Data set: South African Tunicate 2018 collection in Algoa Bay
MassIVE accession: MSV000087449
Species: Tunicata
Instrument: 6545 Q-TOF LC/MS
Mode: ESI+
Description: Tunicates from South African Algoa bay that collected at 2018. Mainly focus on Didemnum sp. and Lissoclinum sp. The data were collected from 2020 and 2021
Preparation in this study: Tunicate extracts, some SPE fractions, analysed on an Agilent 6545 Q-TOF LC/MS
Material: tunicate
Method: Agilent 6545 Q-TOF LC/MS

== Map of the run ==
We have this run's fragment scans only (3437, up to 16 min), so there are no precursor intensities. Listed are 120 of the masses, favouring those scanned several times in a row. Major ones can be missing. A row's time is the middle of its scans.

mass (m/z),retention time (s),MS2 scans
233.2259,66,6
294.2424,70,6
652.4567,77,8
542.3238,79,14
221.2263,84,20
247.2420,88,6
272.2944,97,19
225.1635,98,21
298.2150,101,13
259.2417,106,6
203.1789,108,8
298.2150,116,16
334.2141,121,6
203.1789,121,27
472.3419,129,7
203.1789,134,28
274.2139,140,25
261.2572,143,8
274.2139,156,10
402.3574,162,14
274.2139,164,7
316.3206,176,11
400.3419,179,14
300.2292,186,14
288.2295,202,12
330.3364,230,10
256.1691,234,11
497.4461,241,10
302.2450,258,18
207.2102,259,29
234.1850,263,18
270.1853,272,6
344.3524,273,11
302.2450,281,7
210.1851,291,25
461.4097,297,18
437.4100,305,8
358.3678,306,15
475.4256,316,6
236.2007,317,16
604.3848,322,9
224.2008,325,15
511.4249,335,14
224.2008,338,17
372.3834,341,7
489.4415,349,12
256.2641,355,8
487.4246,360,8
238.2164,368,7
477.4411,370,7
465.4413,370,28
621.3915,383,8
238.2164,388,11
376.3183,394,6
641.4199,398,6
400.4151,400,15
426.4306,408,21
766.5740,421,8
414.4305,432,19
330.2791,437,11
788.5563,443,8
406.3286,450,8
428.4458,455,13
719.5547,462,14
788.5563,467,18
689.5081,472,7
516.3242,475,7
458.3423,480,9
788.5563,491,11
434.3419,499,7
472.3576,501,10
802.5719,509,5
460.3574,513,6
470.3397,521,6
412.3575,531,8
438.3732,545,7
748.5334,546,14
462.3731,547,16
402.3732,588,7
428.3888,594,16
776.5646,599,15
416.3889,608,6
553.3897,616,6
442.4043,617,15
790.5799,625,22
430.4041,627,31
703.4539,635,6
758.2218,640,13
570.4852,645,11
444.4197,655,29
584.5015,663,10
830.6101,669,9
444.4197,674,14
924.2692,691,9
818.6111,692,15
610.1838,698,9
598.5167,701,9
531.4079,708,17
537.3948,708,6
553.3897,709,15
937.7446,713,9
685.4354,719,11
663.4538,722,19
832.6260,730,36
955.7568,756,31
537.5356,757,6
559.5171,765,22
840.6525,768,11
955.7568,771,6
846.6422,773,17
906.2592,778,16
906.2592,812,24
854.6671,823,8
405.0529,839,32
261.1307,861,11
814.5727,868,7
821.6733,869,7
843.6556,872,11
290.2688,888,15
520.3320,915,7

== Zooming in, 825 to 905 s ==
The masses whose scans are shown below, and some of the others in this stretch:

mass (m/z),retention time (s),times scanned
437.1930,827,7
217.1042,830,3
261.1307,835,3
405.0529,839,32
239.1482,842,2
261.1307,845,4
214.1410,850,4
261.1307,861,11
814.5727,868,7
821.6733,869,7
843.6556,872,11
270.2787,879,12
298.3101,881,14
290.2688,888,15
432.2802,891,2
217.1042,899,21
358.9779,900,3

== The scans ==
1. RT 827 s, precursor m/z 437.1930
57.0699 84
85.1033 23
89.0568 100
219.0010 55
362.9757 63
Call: Ion formula probably C24H30NaO6+. A better scan would help confirm this.

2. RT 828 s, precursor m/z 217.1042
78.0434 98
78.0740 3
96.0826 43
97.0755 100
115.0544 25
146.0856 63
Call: Small ions: 115.0544 C9H7+, 97.0755 C5H9N2+.

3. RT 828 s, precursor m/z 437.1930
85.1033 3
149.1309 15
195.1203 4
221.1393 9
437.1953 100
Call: Ion formula probably C24H30NaO6+. A better scan would help confirm this.

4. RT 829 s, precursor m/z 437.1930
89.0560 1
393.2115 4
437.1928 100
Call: Ion formula probably C24H30NaO6+. A better scan would help confirm this.

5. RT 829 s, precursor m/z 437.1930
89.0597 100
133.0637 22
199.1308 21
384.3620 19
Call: Ion formula probably C24H30NaO6+.
Peaks:
  m/z 199.1308 C9H20NaO3+

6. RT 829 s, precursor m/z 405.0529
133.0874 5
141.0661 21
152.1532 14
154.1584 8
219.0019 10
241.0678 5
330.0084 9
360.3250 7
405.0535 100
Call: Ion formula probably C24H18ClS2+. A better scan would help confirm this.

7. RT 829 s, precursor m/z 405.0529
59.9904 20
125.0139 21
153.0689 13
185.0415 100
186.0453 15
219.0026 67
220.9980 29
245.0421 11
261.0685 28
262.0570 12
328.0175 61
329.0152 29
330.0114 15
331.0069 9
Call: C24H18ClS2+; most likely C24H18ClS2 as [M]+. No structure assigned.
Chance of each structure for C24H18ClS2 [M]+:
  (4-chlorophenyl)-phenyl-(4-phenylsulfanylphenyl)sulfanium, Clc1ccc([S+](c2ccccc2)c2ccc(Sc3ccccc3)cc2)cc1: 0.07
  Clc1cc([S+](c2ccccc2)c2ccccc2)ccc1Sc1ccccc1 (in silico): 0.03
  something else: 0.90
Peaks:
  m/z 245.0421 C17H9S+
  m/z 219.0026 C12H8ClS+
  m/z 185.0415 C12H9S+
  m/z 153.0689 C12H9+

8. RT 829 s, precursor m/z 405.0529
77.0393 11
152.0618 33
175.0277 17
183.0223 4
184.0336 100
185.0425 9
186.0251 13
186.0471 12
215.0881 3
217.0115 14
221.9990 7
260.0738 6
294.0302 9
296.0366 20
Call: C24H18ClS2+; most likely C24H18ClS2 as [M]+. No structure assigned. A better scan would help confirm this.
Peaks:
  m/z 185.0425 C12H9S+
  m/z 184.0336 C12H8S+•
  m/z 152.0618 C12H8+•
  m/z 77.0393 C6H5+

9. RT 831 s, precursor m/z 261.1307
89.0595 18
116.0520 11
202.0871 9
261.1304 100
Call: Tentatively pentaethylene glycol, OCCOCCOCCOCCOCCO (C10H22O6, [M+Na]+).

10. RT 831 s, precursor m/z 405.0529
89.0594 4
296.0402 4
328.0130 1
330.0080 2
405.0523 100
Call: Ion formula probably C24H18ClS2+. A better scan would help confirm this.

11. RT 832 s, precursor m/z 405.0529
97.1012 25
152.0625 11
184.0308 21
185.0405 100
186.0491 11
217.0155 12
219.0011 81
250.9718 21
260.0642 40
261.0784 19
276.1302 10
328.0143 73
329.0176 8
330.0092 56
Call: C24H18ClS2+; most likely C24H18ClS2 as [M]+. No structure assigned.

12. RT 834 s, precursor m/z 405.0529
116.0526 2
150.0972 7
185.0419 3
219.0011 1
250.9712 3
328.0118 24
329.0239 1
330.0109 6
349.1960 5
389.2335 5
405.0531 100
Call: Ion formula probably C24H18ClS2+.
Chance of each structure for C24H18ClS2 [M]+:
  Clc1ccc(Sc2ccc([S+](c3ccccc3)c3ccccc3)cc2)cc1 (in silico): 0.06
  Clc1cc([S+](c2ccccc2)c2ccccc2)ccc1Sc1ccccc1 (in silico): 0.05
  Clc1cc(Sc2ccccc2)ccc1[S+](c1ccccc1)c1ccccc1 (in silico): 0.03
  (4-chlorophenyl)-phenyl-(4-phenylsulfanylphenyl)sulfanium, Clc1ccc([S+](c2ccccc2)c2ccc(Sc3ccccc3)cc2)cc1: 0.03
  something else: 0.83
Peaks:
  m/z 405.0531 C24H18ClS2+ (precursor)
  m/z 185.0419 C12H9S+

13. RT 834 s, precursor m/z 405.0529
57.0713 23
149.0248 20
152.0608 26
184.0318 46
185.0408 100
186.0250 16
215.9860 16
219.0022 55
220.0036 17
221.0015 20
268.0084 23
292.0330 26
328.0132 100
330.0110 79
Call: C24H18ClS2+; most likely C24H18ClS2 as [M]+. No structure assigned.

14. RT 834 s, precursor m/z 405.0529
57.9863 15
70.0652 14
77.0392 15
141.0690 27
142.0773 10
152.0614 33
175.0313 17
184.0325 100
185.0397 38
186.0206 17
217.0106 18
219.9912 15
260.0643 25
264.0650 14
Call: Ranked ion formulas (unconfirmed): C19H12F3N2O3S+ 0.88. If right, neutral C19H11F3N2O3S, [M+H]+. Assuming C19H12F3N2O3S+: fragment formulas: 175.0313 C6H5F2N2O2+, 141.0690 C11H9+.

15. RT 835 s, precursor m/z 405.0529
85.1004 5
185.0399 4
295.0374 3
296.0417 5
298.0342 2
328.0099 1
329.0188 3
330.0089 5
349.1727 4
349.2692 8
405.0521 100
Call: Ion formula probably C24H18ClS2+. A better scan would help confirm this.

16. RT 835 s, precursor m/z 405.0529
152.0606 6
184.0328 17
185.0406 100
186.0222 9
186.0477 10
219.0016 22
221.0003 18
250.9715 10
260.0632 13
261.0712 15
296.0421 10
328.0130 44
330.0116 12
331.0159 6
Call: C24H18ClS2+; most likely C24H18ClS2 as [M]+. No structure assigned.

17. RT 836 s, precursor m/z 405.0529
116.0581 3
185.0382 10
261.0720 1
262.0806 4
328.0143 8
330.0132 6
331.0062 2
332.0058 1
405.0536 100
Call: Ion formula probably C24H18ClS2+.
Chance of each structure for C24H18ClS2 [M]+:
  Clc1ccc(Sc2ccc([S+](c3ccccc3)c3ccccc3)cc2)cc1 (in silico): 0.06
  Clc1cc([S+](c2ccccc2)c2ccccc2)ccc1Sc1ccccc1 (in silico): 0.05
  Clc1cc(Sc2ccccc2)ccc1[S+](c1ccccc1)c1ccccc1 (in silico): 0.03
  (4-chlorophenyl)-phenyl-(4-phenylsulfanylphenyl)sulfanium, Clc1ccc([S+](c2ccccc2)c2ccc(Sc3ccccc3)cc2)cc1: 0.03
  something else: 0.83
Peaks:
  m/z 405.0536 C24H18ClS2+ (precursor)
  m/z 328.0143 C18H13ClS2+•
  m/z 262.0806 C18H14S+•
  m/z 261.0720 C18H13S+

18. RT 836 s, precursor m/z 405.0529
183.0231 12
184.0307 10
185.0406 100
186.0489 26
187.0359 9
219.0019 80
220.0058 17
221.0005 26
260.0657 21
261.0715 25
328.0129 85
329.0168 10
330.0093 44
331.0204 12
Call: C24H18ClS2+; most likely C24H18ClS2 as [M]+. No structure assigned.
Chance of each structure for C24H18ClS2 [M]+:
  (4-chlorophenyl)-phenyl-(4-phenylsulfanylphenyl)sulfanium, Clc1ccc([S+](c2ccccc2)c2ccc(Sc3ccccc3)cc2)cc1: 0.07
  Clc1cc([S+](c2ccccc2)c2ccccc2)ccc1Sc1ccccc1 (in silico): 0.03
  something else: 0.90
Peaks:
  m/z 328.0129 C18H13ClS2+•
  m/z 260.0657 C18H12S+•
  m/z 219.0019 C12H8ClS+
  m/z 186.0489 C12H10S+•

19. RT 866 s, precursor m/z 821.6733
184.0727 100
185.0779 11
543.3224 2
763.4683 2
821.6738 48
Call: Ion formula C45H94N2O8P+; adduct and structure open. Likely class: Glycerophospholipids.
Peaks:
  m/z 821.6738 C45H94N2O8P+ (precursor)
  m/z 184.0727 C5H15NO4P+

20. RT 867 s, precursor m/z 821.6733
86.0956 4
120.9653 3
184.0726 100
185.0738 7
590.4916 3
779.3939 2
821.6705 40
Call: Ion formula C45H94N2O8P+; adduct and structure open. Likely class: Glycerophospholipids.
Peaks:
  m/z 821.6705 C45H94N2O8P+ (precursor)
  m/z 184.0726 C5H15NO4P+

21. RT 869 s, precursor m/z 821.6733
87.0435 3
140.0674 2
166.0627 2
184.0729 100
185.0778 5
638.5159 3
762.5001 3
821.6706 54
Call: Ion formula C45H94N2O8P+; adduct and structure open. Likely class: Glycerophospholipids.
Peaks:
  m/z 821.6706 C45H94N2O8P+ (precursor)
  m/z 184.0729 C5H15NO4P+

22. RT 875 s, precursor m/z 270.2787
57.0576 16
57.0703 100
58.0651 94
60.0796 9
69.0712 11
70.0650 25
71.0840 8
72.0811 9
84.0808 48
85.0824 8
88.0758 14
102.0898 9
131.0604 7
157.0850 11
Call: Ion formula C17H36NO+; adduct and structure open.
Peaks:
  m/z 88.0758 C4H10NO+
  m/z 84.0808 C5H10N+
  m/z 72.0811 C4H10N+
  m/z 70.0650 C4H8N+
  m/z 58.0651 C3H8N+
  m/z 57.0703 C4H9+

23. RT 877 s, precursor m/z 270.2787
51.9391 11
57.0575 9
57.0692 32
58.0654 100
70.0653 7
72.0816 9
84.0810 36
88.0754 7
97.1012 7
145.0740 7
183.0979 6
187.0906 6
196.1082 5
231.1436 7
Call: Ion formula C17H36NO+; adduct and structure open.
Peaks:
  m/z 97.1012 C7H13+
  m/z 88.0754 C4H10NO+
  m/z 84.0810 C5H10N+
  m/z 72.0816 C4H10N+
  m/z 70.0653 C4H8N+
  m/z 58.0654 C3H8N+
  m/z 57.0692 C4H9+

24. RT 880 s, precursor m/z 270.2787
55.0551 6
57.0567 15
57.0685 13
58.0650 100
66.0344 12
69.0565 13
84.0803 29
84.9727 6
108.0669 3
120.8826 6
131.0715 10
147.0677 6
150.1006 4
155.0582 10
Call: Ion formula C17H36NO+; adduct and structure open.
Peaks:
  m/z 84.0803 C5H10N+
  m/z 58.0650 C3H8N+
  m/z 55.0551 C4H7+

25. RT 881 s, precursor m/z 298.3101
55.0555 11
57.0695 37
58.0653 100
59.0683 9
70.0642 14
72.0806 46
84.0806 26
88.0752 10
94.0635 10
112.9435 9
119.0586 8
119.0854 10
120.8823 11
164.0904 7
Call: Ion formula C19H40NO+; adduct and structure open.
Chance of each structure for C19H40NO [M]+:
  dimethyl-(oxiran-2-ylmethyl)-tetradecylazanium, CCCCCCCCCCCCCC[N+](C)(C)CC1CO1: 0.13
  something else: 0.87
Peaks:
  m/z 88.0752 C4H10NO+
  m/z 84.0806 C5H10N+
  m/z 72.0806 C4H10N+
  m/z 70.0642 C4H8N+
  m/z 58.0653 C3H8N+
  m/z 57.0695 C4H9+

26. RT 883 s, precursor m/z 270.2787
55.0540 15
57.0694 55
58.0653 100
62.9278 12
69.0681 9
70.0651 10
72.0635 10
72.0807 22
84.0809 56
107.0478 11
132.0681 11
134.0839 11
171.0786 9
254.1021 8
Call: Ion formula C17H36NO+; adduct and structure open.
Peaks:
  m/z 84.0809 C5H10N+
  m/z 72.0807 C4H10N+
  m/z 70.0651 C4H8N+
  m/z 58.0653 C3H8N+
  m/z 57.0694 C4H9+
  m/z 55.0540 C4H7+

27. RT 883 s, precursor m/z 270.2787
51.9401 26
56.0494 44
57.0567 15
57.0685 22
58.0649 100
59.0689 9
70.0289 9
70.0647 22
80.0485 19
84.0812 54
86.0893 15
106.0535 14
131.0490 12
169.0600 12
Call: Ion formula C17H36NO+; adduct and structure open.
Peaks:
  m/z 84.0812 C5H10N+
  m/z 70.0647 C4H8N+
  m/z 58.0649 C3H8N+
  m/z 56.0494 C3H6N+

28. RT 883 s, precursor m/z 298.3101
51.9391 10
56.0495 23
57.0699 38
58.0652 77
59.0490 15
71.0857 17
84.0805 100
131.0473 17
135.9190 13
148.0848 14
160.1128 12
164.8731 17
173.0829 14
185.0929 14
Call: Ion formula C19H40NO+; adduct and structure open.
Peaks:
  m/z 84.0805 C5H10N+
  m/z 71.0857 C5H11+
  m/z 59.0490 C3H7O+
  m/z 58.0652 C3H8N+
  m/z 57.0699 C4H9+
  m/z 56.0495 C3H6N+

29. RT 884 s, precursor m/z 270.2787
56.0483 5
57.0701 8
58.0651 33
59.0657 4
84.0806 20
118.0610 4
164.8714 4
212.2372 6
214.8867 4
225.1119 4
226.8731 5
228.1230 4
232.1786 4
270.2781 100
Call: Ion formula C17H36NO+; adduct and structure open.
Peaks:
  m/z 270.2781 C17H36NO+ (precursor)
  m/z 212.2372 C14H30N+
  m/z 84.0806 C5H10N+
  m/z 58.0651 C3H8N+
  m/z 57.0701 C4H9+

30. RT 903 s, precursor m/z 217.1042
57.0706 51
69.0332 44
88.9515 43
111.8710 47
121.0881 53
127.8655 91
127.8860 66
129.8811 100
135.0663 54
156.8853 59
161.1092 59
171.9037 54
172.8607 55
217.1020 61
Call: Small ions: 57.0706 C4H9+.

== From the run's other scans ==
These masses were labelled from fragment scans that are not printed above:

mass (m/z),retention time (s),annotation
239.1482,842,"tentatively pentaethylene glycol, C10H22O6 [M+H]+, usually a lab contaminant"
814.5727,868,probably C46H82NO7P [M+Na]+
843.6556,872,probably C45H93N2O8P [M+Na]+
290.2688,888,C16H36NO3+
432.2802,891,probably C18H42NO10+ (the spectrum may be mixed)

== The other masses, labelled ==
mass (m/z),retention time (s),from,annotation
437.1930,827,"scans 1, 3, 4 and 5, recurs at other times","tentatively C24H30NaO6+ (perhaps background, or a peak's tail)"
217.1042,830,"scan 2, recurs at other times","no label (perhaps background, or a peak's tail)"
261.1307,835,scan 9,"tentatively pentaethylene glycol, C10H22O6 [M+Na]+, usually a lab contaminant"
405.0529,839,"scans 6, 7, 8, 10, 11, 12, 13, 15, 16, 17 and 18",probably C24H18ClS2 [M]+
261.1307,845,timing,"probably [M+Na]+ of the molecule that gives 239.1482 (tentatively pentaethylene glycol), usually a lab contaminant"
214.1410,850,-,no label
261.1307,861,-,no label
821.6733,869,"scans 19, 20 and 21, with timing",probably [M+H]+ of the molecule that gives 843.6556 (C45H93N2O8P)
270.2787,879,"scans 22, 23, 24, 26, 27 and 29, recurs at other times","C17H36NO+ (perhaps background, or a peak's tail)"
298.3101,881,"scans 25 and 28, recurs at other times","C19H40NO+ (perhaps background, or a peak's tail)"
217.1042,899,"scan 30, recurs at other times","no label (perhaps background, or a peak's tail)"
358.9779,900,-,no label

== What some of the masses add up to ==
- At 842 s, 2 masses probably come from one molecule, tentatively pentaethylene glycol (C10H22O6), usually a lab contaminant: 239.1482 [M+H]+ and 261.1307 [M+Na]+.
- At 872 s, 2 masses probably come from one molecule, C45H93N2O8P: 843.6556 [M+Na]+ and 821.6733 [M+H]+.